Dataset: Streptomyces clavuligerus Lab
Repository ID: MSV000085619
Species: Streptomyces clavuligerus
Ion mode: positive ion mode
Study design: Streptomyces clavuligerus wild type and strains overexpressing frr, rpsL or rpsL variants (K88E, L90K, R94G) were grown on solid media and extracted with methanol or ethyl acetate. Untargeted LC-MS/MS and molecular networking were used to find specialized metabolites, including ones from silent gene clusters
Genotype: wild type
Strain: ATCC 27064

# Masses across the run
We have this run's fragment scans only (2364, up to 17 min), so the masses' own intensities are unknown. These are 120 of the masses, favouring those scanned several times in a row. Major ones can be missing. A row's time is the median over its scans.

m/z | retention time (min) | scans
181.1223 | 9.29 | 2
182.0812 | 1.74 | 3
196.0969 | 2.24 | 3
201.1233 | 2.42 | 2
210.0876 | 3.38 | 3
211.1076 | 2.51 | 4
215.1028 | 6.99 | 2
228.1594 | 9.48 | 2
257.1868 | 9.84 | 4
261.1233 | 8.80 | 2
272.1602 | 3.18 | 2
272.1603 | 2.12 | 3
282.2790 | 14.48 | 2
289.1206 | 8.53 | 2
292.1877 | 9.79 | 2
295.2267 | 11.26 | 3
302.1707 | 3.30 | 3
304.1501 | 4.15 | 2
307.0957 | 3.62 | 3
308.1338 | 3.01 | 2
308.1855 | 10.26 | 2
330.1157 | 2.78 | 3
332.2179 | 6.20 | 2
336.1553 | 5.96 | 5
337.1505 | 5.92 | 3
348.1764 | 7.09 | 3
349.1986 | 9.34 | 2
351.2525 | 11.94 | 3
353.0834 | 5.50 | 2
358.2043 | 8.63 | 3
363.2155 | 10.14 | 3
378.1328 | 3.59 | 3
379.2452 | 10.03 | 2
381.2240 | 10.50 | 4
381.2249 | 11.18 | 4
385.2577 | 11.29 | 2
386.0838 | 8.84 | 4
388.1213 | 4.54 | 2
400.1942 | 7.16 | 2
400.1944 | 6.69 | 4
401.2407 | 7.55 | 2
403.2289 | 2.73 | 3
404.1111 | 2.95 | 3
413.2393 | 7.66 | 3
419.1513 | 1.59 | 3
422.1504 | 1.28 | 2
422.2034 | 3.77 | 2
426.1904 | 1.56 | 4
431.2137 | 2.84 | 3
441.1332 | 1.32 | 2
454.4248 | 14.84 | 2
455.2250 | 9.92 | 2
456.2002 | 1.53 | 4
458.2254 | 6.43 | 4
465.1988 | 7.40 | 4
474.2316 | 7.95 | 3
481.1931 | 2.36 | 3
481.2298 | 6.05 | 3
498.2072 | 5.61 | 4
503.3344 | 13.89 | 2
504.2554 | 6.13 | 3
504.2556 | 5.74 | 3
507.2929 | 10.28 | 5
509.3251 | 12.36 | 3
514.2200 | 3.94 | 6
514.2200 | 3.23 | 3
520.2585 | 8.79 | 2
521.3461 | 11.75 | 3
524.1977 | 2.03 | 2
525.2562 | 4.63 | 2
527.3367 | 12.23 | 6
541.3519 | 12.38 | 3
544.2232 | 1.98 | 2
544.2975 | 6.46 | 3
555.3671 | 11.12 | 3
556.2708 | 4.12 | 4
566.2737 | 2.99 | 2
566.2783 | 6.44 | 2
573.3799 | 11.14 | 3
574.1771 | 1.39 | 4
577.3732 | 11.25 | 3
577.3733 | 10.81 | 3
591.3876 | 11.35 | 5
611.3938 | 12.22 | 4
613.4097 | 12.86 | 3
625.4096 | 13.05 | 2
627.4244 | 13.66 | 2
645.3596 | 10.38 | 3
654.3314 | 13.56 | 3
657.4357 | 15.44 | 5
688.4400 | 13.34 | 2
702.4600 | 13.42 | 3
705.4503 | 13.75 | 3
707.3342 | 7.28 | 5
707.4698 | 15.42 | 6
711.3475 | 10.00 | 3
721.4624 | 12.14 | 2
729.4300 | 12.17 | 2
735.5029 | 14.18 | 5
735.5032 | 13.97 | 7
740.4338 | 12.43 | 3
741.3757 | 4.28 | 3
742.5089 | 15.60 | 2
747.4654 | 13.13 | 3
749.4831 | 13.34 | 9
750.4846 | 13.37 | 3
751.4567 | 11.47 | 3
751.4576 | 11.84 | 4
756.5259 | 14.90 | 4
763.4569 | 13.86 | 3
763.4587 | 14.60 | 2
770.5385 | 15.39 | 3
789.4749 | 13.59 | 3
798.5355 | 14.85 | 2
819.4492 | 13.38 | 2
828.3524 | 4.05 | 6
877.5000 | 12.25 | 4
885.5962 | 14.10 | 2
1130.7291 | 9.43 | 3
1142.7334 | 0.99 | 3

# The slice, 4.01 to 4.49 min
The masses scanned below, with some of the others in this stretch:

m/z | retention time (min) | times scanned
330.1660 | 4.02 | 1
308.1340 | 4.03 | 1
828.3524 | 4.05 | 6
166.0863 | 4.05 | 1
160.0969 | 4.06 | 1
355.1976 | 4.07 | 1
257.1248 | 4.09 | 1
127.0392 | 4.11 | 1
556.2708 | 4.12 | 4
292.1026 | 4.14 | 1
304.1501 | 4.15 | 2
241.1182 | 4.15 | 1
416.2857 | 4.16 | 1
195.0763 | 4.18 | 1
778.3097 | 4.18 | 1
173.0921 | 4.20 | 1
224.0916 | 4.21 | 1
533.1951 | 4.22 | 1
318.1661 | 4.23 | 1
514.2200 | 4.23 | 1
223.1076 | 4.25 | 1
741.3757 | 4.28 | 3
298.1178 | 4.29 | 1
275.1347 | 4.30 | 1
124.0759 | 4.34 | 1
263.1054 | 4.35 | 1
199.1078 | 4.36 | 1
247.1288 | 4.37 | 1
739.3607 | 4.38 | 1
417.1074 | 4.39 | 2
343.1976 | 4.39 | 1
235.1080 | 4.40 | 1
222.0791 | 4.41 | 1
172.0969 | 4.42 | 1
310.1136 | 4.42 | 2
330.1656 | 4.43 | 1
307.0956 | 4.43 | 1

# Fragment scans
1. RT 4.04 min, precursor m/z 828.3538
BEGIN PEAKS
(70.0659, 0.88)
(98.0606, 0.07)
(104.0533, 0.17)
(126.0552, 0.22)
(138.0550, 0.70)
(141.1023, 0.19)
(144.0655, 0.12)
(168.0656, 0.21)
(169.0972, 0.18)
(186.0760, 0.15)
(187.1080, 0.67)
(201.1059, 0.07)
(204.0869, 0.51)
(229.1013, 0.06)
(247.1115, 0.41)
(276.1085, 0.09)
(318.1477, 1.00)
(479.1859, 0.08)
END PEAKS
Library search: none. No formula scored well. By mass alone: 169.0972 C8H13N2O2+, 168.0656 C8H10NO3+, 144.0655 C6H10NO3+, 141.1023 C7H13N2O+, 138.0550 C7H8NO2+, 126.0552 C6H8NO2+, 98.0606 C5H8NO+.

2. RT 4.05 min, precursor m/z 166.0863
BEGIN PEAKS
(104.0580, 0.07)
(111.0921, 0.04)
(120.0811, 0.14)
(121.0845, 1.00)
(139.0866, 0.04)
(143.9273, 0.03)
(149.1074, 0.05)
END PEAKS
Likely formula C9H11NO2 ([M+H]+, ion C9H12NO2+). Much of the strong signal is not assigned to this ion.

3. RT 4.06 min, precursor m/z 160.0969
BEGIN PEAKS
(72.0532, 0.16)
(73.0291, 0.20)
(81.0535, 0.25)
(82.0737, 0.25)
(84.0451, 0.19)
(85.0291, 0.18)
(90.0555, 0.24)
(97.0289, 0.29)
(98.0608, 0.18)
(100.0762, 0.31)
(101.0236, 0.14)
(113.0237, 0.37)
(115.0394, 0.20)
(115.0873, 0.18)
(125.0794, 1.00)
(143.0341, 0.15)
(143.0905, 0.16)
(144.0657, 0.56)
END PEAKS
Likely formula C7H13NO3 ([M+H]+, ion C7H14NO3+).

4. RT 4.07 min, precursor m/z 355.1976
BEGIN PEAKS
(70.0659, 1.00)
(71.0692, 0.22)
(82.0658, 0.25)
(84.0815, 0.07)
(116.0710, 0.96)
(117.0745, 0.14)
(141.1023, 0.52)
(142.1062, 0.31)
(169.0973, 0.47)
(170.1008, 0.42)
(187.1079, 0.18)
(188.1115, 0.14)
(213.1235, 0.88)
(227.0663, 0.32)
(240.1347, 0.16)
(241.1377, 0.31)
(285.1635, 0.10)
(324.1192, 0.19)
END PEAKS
Tentatively Ala-Ala-Pro-Pro, CC(N)C(=O)NC(C)C(=O)N1CCCC1C(=O)N1CCCC1C(=O)O or a related isomer (C16H26N4O5, [M+H]+). Class: Polypeptides.
Annotated peaks: 70.0659: C4H8N+ | 82.0658: C5H8N+ | 84.0815: C5H10N+ | 116.0710: C5H10NO2+ | 141.1023: C7H13N2O+ | 169.0973: C8H13N2O2+ (C8H14N2O3 lost) | 187.1079: C8H15N2O3+ (C8H12N2O2 lost) | 213.1235: C10H17N2O3+ (C6H10N2O2 lost) | 227.0663: C9H11N2O5+ (C7H16N2 lost) | 240.1347: C11H18N3O3+ (C5H9NO2 lost)
Structure candidates for C16H26N4O5 [M+H]+, most likely first: 0.20 Ala-Ala-Pro-Pro, CC(N)C(=O)NC(C)C(=O)N1CCCC1C(=O)N1CCCC1C(=O)O | 0.09 CC(N)C(=O)N1CCCC1C(=O)NC(C)C(=O)N1CCCC1C(=O)O | 0.71 none of these

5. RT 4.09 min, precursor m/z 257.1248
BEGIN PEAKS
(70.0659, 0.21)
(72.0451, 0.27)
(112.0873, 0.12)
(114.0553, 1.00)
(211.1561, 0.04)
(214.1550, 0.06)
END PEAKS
Best ion formula, uncertain: C10H17N4O4+.
Annotated peaks: 70.0659: C4H8N+ (C6H9N3O4 lost) | 72.0451: C3H6NO+ (C7H11N3O3 lost) | 112.0873: C5H10N3+ (C5H7NO4 lost) | 114.0553: C5H8NO2+ (C5H9N3O2 lost)

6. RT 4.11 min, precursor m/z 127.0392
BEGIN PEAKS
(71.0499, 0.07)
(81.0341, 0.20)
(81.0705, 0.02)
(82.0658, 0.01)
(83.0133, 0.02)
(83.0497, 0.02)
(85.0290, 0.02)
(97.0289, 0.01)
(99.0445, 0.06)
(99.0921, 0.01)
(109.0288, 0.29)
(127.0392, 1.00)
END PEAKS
The ion is C6H7O3+.
Annotated peaks: 71.0499: C4H7O+ (C2O2 lost) | 81.0341: C5H5O+ (CH2O2 lost) | 83.0133: C4H3O2+ (C2H4O lost) | 83.0497: C5H7O+ (CO2 lost) | 85.0290: C4H5O2+ (C2H2O lost) | 97.0289: C5H5O2+ (CH2O lost) | 99.0445: C5H7O2+ (CO lost) | 109.0288: C6H5O2+ (H2O lost) | 127.0392: C6H7O3+ precursor

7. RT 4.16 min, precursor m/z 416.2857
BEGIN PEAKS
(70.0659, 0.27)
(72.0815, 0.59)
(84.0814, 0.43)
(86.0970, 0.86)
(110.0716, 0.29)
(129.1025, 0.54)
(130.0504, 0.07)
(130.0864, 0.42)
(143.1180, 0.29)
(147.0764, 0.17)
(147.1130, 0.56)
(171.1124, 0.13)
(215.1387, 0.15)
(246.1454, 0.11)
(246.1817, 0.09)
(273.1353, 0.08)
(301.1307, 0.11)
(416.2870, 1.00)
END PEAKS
Likely formula C19H37N5O5 ([M+H]+, ion C19H38N5O5+). Class: Polypeptides.
Annotated peaks: 70.0659: C4H8N+ | 72.0815: C4H10N+ | 84.0814: C5H10N+ | 86.0970: C5H12N+ | 110.0716: C5H8N3+ | 129.1025: C6H13N2O+ | 130.0504: C5H8NO3+ | 130.0864: C6H12NO2+ | 143.1180: C7H15N2O+ | 147.0764: C5H11N2O3+ | 147.1130: C6H15N2O2+ | 171.1124: C8H15N2O2+ | 215.1387: C10H19N2O3+ | 246.1454: C10H20N3O4+ (C9H18N2O lost) | 246.1817: C11H24N3O3+ (C8H14N2O2 lost) | 416.2870: C19H38N5O5+ precursor

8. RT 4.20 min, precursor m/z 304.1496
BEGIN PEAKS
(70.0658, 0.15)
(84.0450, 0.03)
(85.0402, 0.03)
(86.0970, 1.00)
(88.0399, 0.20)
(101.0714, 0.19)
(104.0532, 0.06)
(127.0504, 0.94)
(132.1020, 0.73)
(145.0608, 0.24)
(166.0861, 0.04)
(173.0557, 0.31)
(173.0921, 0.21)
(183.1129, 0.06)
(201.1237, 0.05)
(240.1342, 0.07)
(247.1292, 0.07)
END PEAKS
Likely formula C12H21N3O6 ([M+H]+, ion C12H22N3O6+).
Annotated peaks: 70.0658: C4H8N+ | 86.0970: C5H12N+ | 88.0399: C3H6NO2+ | 101.0714: C4H9N2O+ | 127.0504: C5H7N2O2+ (C7H15NO4 lost) | 132.1020: C6H14NO2+ (C6H8N2O4 lost) | 145.0608: C5H9N2O3+ (C7H13NO3 lost) | 173.0557: C6H9N2O4+ (C6H13NO2 lost) | 173.0921: C7H13N2O3+ (C5H9NO3 lost) | 183.1129: C9H15N2O2+ (C3H7NO4 lost) | 201.1237: C9H17N2O3+ (C3H5NO3 lost) | 240.1342: C11H18N3O3+ (CH2O2 + H2O lost) | 247.1292: C10H19N2O5+ (C2H3NO lost)
Structure candidates for C12H21N3O6 [M+H]+, most likely first: 0.11 Gly-Asp-Leu, CC(C)CC(NC(=O)C(CC(=O)O)NC(=O)CN)C(=O)O | 0.11 Gly-Asp-Ile, CCC(C)C(NC(=O)C(CC(=O)O)NC(=O)CN)C(=O)O | 0.78 none of these

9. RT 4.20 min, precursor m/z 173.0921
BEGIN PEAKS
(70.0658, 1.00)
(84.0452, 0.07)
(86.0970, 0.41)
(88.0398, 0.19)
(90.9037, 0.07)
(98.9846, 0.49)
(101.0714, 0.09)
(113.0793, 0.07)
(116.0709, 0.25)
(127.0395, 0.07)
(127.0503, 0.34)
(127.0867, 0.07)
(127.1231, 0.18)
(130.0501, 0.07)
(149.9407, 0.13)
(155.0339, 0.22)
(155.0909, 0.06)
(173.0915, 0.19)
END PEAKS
The ion is C7H13N2O3+. May be an in-source fragment.
Annotated peaks: 70.0658: C4H8N+ (C3H5NO3 lost) | 84.0452: C4H6NO+ (C3H7NO2 lost) | 86.0970: C5H12N+ (C2HNO3 lost) | 88.0398: C3H6NO2+ (C4H7NO lost) | 101.0714: C4H9N2O+ (C3H4O2 lost) | 116.0709: C5H10NO2+ (C2H3NO lost) | 127.0395: C6H7O3+ (CH6N2 lost) | 127.0503: C5H7N2O2+ (C2H6O lost) | 127.0867: C6H11N2O+ (CH2O2 lost) | 130.0501: C5H8NO3+ (C2H5N lost) | 173.0915: C7H13N2O3+ precursor

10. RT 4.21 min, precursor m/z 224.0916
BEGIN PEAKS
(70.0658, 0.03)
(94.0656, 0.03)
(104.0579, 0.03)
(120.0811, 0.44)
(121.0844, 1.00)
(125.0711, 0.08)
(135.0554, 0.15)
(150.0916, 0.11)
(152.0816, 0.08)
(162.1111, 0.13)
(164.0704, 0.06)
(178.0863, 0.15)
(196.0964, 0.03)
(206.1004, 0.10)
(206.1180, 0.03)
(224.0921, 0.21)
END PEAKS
Likely formula C11H13NO4 ([M+H]+, ion C11H14NO4+).

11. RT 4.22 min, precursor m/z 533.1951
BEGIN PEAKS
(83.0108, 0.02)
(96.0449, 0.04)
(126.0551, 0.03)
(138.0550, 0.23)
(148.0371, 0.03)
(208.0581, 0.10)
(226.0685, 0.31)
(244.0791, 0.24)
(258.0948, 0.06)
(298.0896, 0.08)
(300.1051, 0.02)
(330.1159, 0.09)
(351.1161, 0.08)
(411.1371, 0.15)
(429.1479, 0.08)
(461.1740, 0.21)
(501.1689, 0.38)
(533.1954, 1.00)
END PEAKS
Likely formula C20H34N2O13 ([M+Na]+, ion C20H34N2NaO13+). Class: Organooxygen compounds.
Annotated peaks: 83.0108: C2H4NaO2+ | 96.0449: C5H6NO+ | 126.0551: C6H8NO2+ | 138.0550: C7H8NO2+ | 148.0371: C6H7NNaO2+ | 208.0581: C8H11NNaO4+ | 226.0685: C8H13NNaO5+ | 244.0791: C8H15NNaO6+ | 258.0948: C9H17NNaO6+ | 298.0896: C11H17NNaO7+ | 300.1051: C11H19NNaO7+ | 330.1159: C12H21NNaO8+ | 351.1161: C14H20N2NaO7+ (C6H14O6 lost) | 411.1371: C16H24N2NaO9+ (C4H10O4 lost) | 429.1479: C16H26N2NaO10+ (C4H8O3 lost) | 461.1740: C17H30N2NaO11+ (C3H4O2 lost) | 501.1689: C19H30N2NaO12+ (CH4O lost) | 533.1954: C20H34N2NaO13+ precursor
Structure candidates for C20H34N2O13 [M+Na]+, most likely first: 0.18 COC1OC(CO)C(OC2OC(CO)C(O)C(O)C2NC(C)=O)C(OC(C)C(=O)O)C1NC(C)=O (in silico) | 0.82 none of these

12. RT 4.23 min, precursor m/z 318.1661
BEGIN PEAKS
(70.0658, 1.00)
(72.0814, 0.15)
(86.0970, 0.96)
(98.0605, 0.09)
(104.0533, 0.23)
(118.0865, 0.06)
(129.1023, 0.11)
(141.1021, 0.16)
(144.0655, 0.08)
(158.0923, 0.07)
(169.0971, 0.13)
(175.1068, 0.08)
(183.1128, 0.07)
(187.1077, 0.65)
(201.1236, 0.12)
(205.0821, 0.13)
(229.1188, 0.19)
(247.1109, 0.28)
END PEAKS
Likely formula C13H23N3O6 ([M+H]+, ion C13H24N3O6+).
Annotated peaks: 70.0658: C4H8N+ | 72.0814: C4H10N+ | 86.0970: C5H12N+ | 98.0605: C5H8NO+ | 118.0865: C5H12NO2+ | 129.1023: C6H13N2O+ (C7H11NO5 lost) | 141.1021: C7H13N2O+ (C6H11NO5 lost) | 144.0655: C6H10NO3+ (C7H14N2O3 lost) | 158.0923: C6H12N3O2+ (C7H12O4 lost) | 169.0971: C8H13N2O2+ (C5H11NO4 lost) | 183.1128: C9H15N2O2+ (C4H9NO4 lost) | 187.1077: C8H15N2O3+ (C5H9NO3 lost) | 201.1236: C9H17N2O3+ (C4H7NO3 lost) | 205.0821: C7H13N2O5+ (C6H11NO lost) | 229.1188: C10H17N2O4+ (C3H7NO2 lost)

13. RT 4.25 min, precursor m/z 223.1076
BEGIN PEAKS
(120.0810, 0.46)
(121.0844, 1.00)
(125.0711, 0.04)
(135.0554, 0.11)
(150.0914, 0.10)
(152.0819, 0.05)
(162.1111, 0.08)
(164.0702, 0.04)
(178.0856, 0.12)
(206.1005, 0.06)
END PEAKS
Likely formula C11H14N2O3 ([M+H]+, ion C11H15N2O3+).

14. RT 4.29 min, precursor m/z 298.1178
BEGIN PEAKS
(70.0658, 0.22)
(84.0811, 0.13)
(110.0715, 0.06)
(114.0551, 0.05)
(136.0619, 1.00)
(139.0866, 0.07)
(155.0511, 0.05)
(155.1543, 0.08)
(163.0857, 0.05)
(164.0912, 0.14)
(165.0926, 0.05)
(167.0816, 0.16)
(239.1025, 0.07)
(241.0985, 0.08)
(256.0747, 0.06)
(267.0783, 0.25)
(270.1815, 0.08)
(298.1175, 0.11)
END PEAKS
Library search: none. No formula scored well. By mass alone: 167.0816 C8H11N2O2+, 139.0866 C7H11N2O+, 136.0619 C5H6N5+, 114.0551 C5H8NO2+, 110.0715 C5H8N3+, 84.0811 C5H10N+. Often a marker: 136.0619 (protonated adenine); isomers are possible.

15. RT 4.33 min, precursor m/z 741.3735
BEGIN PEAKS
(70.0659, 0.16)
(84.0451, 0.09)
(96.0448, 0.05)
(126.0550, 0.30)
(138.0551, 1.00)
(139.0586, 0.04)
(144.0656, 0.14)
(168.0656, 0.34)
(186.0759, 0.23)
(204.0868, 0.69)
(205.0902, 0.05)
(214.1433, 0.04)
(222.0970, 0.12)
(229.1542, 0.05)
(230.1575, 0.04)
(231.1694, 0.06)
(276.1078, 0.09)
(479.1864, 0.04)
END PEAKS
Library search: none. No formula scored well. By mass alone: 168.0656 C8H10NO3+, 144.0656 C6H10NO3+, 138.0551 C7H8NO2+, 126.0550 C6H8NO2+, 96.0448 C5H6NO+.

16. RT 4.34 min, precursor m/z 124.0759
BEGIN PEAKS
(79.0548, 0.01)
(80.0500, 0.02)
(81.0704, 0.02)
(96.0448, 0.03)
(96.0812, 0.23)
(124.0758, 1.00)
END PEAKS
The ion is C7H10NO+.
Annotated peaks: 79.0548: C6H7+ (CH3NO lost) | 80.0500: C5H6N+ (C2H4O lost) | 81.0704: C6H9+ (HNCO lost) | 96.0448: C5H6NO+ (C2H4 lost) | 96.0812: C6H10N+ (CO lost) | 124.0758: C7H10NO+ precursor

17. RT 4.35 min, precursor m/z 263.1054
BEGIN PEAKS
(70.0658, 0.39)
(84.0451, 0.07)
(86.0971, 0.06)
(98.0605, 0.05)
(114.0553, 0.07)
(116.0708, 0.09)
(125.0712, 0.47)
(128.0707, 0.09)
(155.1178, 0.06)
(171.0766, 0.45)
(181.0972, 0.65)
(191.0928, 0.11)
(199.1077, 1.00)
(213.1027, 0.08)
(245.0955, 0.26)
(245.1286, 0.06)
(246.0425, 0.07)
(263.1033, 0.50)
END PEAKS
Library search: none. Candidate ion formulas, none certain: C10H19N2O4S+, score 0.84. Top candidate: [M+H]+ of C10H18N2O4S. Assuming C10H19N2O4S+: peaks explained: 245.0955 C10H17N2O3S+, 199.1077 C9H15N2O3+, 181.0972 C9H13N2O2+, 171.0766 C7H11N2O3+, 155.1178 C8H15N2O+, 128.0707 C6H10NO2+, 125.0712 C6H9N2O+, 116.0708 C5H10NO2+, 114.0553 C5H8NO2+, 98.0605 C5H8NO+, 86.0971 C5H12N+, 84.0451 C4H6NO+, 70.0658 C4H8N+. Mass differences fit H2O to 245.0955.

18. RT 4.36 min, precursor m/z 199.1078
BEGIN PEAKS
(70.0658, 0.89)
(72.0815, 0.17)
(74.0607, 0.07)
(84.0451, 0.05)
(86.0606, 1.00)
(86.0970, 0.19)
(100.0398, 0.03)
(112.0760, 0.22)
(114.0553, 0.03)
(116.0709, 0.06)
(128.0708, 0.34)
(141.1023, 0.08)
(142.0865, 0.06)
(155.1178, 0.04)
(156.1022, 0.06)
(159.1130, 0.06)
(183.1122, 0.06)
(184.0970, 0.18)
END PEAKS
The ion is C9H15N2O3+.
Annotated peaks: 70.0658: C4H8N+ (C5H7NO3 lost) | 72.0815: C4H10N+ (C5H5NO3 lost) | 74.0607: C3H8NO+ (C6H7NO2 lost) | 84.0451: C4H6NO+ (C5H9NO2 lost) | 86.0606: C4H8NO+ (C5H7NO2 lost) | 86.0970: C5H12N+ (C4H3NO3 lost) | 112.0760: C6H10NO+ (C3H5NO2 lost) | 116.0709: C5H10NO2+ (C4H5NO lost) | 128.0708: C6H10NO2+ (C3H5NO lost) | 141.1023: C7H13N2O+ (C2H2O2 lost) | 142.0865: C7H12NO2+ (C2H3NO lost) | 155.1178: C8H15N2O+ (CO2 lost) | 156.1022: C8H14NO2+ (HNCO lost)

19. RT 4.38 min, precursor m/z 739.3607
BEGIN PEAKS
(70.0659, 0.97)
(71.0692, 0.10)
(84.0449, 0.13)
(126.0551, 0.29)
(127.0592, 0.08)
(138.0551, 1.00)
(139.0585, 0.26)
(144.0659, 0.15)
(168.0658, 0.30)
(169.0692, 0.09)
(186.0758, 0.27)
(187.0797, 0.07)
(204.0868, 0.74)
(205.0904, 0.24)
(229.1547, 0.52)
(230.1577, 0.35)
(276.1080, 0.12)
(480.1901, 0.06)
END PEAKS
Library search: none. No formula scored well. By mass alone: 168.0658 C8H10NO3+, 144.0659 C6H10NO3+, 138.0551 C7H8NO2+, 126.0551 C6H8NO2+, 84.0449 C4H6NO+.

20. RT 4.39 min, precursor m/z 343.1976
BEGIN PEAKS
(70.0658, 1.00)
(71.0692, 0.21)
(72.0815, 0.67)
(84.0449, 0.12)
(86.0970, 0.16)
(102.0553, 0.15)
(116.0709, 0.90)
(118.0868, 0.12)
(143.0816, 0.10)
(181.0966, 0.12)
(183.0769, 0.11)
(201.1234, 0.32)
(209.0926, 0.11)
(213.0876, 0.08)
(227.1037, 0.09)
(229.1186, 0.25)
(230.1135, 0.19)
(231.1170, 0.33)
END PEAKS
Likely formula C15H26N4O5 ([M+H]+, ion C15H27N4O5+).
Annotated peaks: 70.0658: C4H8N+ | 72.0815: C4H10N+ | 84.0449: C4H6NO+ | 86.0970: C5H12N+ | 102.0553: C4H8NO2+ | 116.0709: C5H10NO2+ | 118.0868: C5H12NO2+ | 143.0816: C6H11N2O2+ | 181.0966: C9H13N2O2+ (C6H14N2O3 lost) | 183.0769: C8H11N2O3+ (C7H16N2O2 lost) | 201.1234: C9H17N2O3+ (C6H10N2O2 lost) | 209.0926: C10H13N2O3+ (C5H14N2O2 lost) | 213.0876: C9H13N2O4+ (C6H14N2O lost) | 227.1037: C10H15N2O4+ (C5H12N2O lost) | 229.1186: C10H17N2O4+ (C5H10N2O lost) | 230.1135: C9H16N3O4+ (C6H11NO lost)

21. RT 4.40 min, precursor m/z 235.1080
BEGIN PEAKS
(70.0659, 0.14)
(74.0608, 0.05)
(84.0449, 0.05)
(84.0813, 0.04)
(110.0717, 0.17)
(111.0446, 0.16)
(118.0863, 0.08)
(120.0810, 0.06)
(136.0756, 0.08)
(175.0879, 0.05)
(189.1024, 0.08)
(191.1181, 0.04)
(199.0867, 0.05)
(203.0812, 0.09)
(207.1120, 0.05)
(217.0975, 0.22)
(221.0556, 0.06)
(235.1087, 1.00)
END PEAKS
Best ion formula, uncertain: C12H15N2O3+.
Annotated peaks: 70.0659: C4H8N+ (C8H7NO3 lost) | 74.0608: C3H8NO+ (C9H7NO2 lost) | 84.0449: C4H6NO+ (C8H9NO2 lost) | 84.0813: C5H10N+ (C7H5NO3 lost) | 111.0446: C6H7O2+ (C6H8N2O lost) | 120.0810: C8H10N+ (C4H5NO3 lost) | 136.0756: C8H10NO+ (C4H5NO2 lost) | 189.1024: C11H13N2O+ (CH2O2 lost) | 191.1181: C11H15N2O+ (CO2 lost) | 199.0867: C12H11N2O+ (2 H2O lost) | 203.0812: C11H11N2O2+ (CH4O lost) | 217.0975: C12H13N2O2+ (H2O lost) | 235.1087: C12H15N2O3+ precursor

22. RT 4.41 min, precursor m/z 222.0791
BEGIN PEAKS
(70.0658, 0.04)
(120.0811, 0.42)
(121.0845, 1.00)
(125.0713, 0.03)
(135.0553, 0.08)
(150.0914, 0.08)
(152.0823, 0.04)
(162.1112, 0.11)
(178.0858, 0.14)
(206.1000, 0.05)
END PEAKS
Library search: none. No formula scored well. By mass alone: 120.0811 C8H10N+. Often a marker: 120.0811 (phenylalanine immonium); isomers are possible.

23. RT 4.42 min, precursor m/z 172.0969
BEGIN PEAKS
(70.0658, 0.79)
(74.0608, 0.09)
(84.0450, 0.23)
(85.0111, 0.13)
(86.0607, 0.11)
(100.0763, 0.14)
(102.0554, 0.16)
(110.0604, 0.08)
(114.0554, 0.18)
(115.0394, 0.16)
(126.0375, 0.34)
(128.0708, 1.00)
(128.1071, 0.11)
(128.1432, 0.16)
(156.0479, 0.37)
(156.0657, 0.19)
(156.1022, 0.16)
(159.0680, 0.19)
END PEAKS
The ion is C8H14NO3+.
Annotated peaks: 70.0658: C4H8N+ (C4H6O3 lost) | 74.0608: C3H8NO+ (C5H6O2 lost) | 84.0450: C4H6NO+ (C4H8O2 lost) | 86.0607: C4H8NO+ (C4H6O2 lost) | 100.0763: C5H10NO+ (C3H4O2 lost) | 102.0554: C4H8NO2+ (C4H6O lost) | 110.0604: C6H8NO+ (C2H6O2 lost) | 114.0554: C5H8NO2+ (C3H6O lost) | 115.0394: C5H7O3+ (C3H7N lost) | 128.0708: C6H10NO2+ (C2H4O lost) | 128.1071: C7H14NO+ (CO2 lost) | 156.0657: C7H10NO3+ (CH4 lost)

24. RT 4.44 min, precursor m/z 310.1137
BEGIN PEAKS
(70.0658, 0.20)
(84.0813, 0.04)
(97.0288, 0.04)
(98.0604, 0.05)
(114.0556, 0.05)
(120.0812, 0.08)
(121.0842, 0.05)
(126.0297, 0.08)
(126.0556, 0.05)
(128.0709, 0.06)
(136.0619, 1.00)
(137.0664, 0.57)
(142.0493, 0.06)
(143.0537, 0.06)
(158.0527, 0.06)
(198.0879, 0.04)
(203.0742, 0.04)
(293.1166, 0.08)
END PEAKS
Best ion formula, uncertain: C12H16N5O5+.
Annotated peaks: 70.0658: C4H8N+ | 84.0813: C5H10N+ | 97.0288: C5H5O2+ | 98.0604: C5H8NO+ | 114.0556: C5H8NO2+ (C7H8N4O3 lost) | 120.0812: C8H10N+ (C4H6N4O5 lost) | 126.0297: C4H4N3O2+ (C8H12N2O3 lost) | 126.0556: C6H8NO2+ (C6H8N4O3 lost) | 128.0709: C6H10NO2+ (C6H6N4O3 lost) | 136.0619: C5H6N5+ (C7H10O5 lost) | 142.0493: C6H8NO3+ (C6H8N4O2 lost) | 198.0879: C8H12N3O3+ (C4H4N2O2 lost)
Structure candidates for C12H15N5O5 [M+H]+, most likely first: 0.16 CC(=O)OCC1OC(n2cnc3c(N)ncnc32)C(O)C1O | 0.04 CC(=O)Nc1ncnc2c1ncn2C1OC(CO)C(O)C1O | 0.80 none of these

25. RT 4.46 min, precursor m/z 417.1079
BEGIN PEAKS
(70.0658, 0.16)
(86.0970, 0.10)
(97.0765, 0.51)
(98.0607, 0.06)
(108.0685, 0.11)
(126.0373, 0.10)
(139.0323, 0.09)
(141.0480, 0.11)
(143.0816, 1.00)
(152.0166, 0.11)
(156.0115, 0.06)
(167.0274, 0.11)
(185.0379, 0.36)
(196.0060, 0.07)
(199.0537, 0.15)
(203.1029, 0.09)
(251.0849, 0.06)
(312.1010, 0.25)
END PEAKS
Tentatively O-Carbamoyl-deacetylcephalosporin C, NC(=O)OCC1=C(C(=O)O)N2C(=O)C(NC(=O)CCCC(N)C(=O)O)C2SC1 or a related isomer (C15H20N4O8S, [M+H]+). Class: Lactams.
Annotated peaks: 70.0658: C4H8N+ | 86.0970: C5H12N+ | 97.0765: C5H9N2+ | 98.0607: C5H8NO+ | 108.0685: C6H8N2+• | 126.0373: C6H8NS+ | 139.0323: C6H7N2S+ | 141.0480: C6H9N2S+ | 143.0816: C6H11N2O2+ | 152.0166: C7H6NOS+ | 156.0115: C6H6NO2S+ | 167.0274: C7H7N2OS+ | 196.0060: C8H6NO3S+ | 199.0537: C8H11N2O2S+ | 203.1029: C8H15N2O4+ | 251.0849: C12H15N2O2S+ (C3H6N2O6 lost) | 312.1010: C13H18N3O4S+ (C2H3NO4 lost)
Structure candidates for C15H20N4O8S [M+H]+, most likely first: 0.46 O-Carbamoyl-deacetylcephalosporin C, NC(=O)OCC1=C(C(=O)O)N2C(=O)C(NC(=O)CCCC(N)C(=O)O)C2SC1 | 0.54 none of these

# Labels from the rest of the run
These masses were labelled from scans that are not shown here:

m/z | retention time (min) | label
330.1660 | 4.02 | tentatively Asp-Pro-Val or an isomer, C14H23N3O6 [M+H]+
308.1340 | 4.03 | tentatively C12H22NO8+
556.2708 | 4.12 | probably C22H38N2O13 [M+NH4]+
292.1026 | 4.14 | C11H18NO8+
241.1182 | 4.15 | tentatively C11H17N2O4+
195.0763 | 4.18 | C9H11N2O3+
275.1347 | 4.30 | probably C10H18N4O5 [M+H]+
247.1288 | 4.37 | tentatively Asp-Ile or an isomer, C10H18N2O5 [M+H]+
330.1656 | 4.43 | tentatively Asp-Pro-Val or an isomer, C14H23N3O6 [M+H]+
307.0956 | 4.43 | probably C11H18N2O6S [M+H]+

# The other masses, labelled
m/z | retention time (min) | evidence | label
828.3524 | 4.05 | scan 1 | unknown
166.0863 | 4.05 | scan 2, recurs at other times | probably C9H11NO2 [M+H]+ (the spectrum may be mixed) (perhaps background, or a peak's tail)
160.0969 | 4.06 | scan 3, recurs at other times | probably C7H13NO3 [M+H]+ (perhaps background, or a peak's tail)
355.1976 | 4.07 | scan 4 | tentatively Ala-Ala-Pro-Pro or an isomer, C16H26N4O5 [M+H]+
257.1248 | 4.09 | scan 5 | tentatively C10H17N4O4+
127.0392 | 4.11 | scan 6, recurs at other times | C6H7O3+ (perhaps background, or a peak's tail)
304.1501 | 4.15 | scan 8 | probably C12H21N3O6 [M+H]+
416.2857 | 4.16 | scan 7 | probably C19H37N5O5 [M+H]+
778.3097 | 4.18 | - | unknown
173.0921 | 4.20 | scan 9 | C7H13N2O3+
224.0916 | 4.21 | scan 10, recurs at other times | probably C11H13NO4 [M+H]+ (perhaps background, or a peak's tail)
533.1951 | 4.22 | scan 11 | probably C20H34N2O13 [M+Na]+
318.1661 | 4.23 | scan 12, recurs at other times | probably C13H23N3O6 [M+H]+ (perhaps background, or a peak's tail)
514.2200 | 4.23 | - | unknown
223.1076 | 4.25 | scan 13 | probably C11H14N2O3 [M+H]+
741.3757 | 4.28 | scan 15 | unknown
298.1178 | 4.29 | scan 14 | unknown
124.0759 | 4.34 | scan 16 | C7H10NO+
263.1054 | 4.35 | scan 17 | unknown
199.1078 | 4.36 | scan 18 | C9H15N2O3+
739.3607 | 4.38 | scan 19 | unknown
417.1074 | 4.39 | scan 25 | tentatively O-Carbamoyl-deacetylcephalosporin C or an isomer, C15H20N4O8S [M+H]+
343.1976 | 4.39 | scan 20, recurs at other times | probably C15H26N4O5 [M+H]+ (perhaps background, or a peak's tail)
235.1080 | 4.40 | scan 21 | tentatively C12H15N2O3+
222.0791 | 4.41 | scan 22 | unknown
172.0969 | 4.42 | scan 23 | C8H14NO3+
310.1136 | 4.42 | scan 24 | tentatively C12H16N5O5+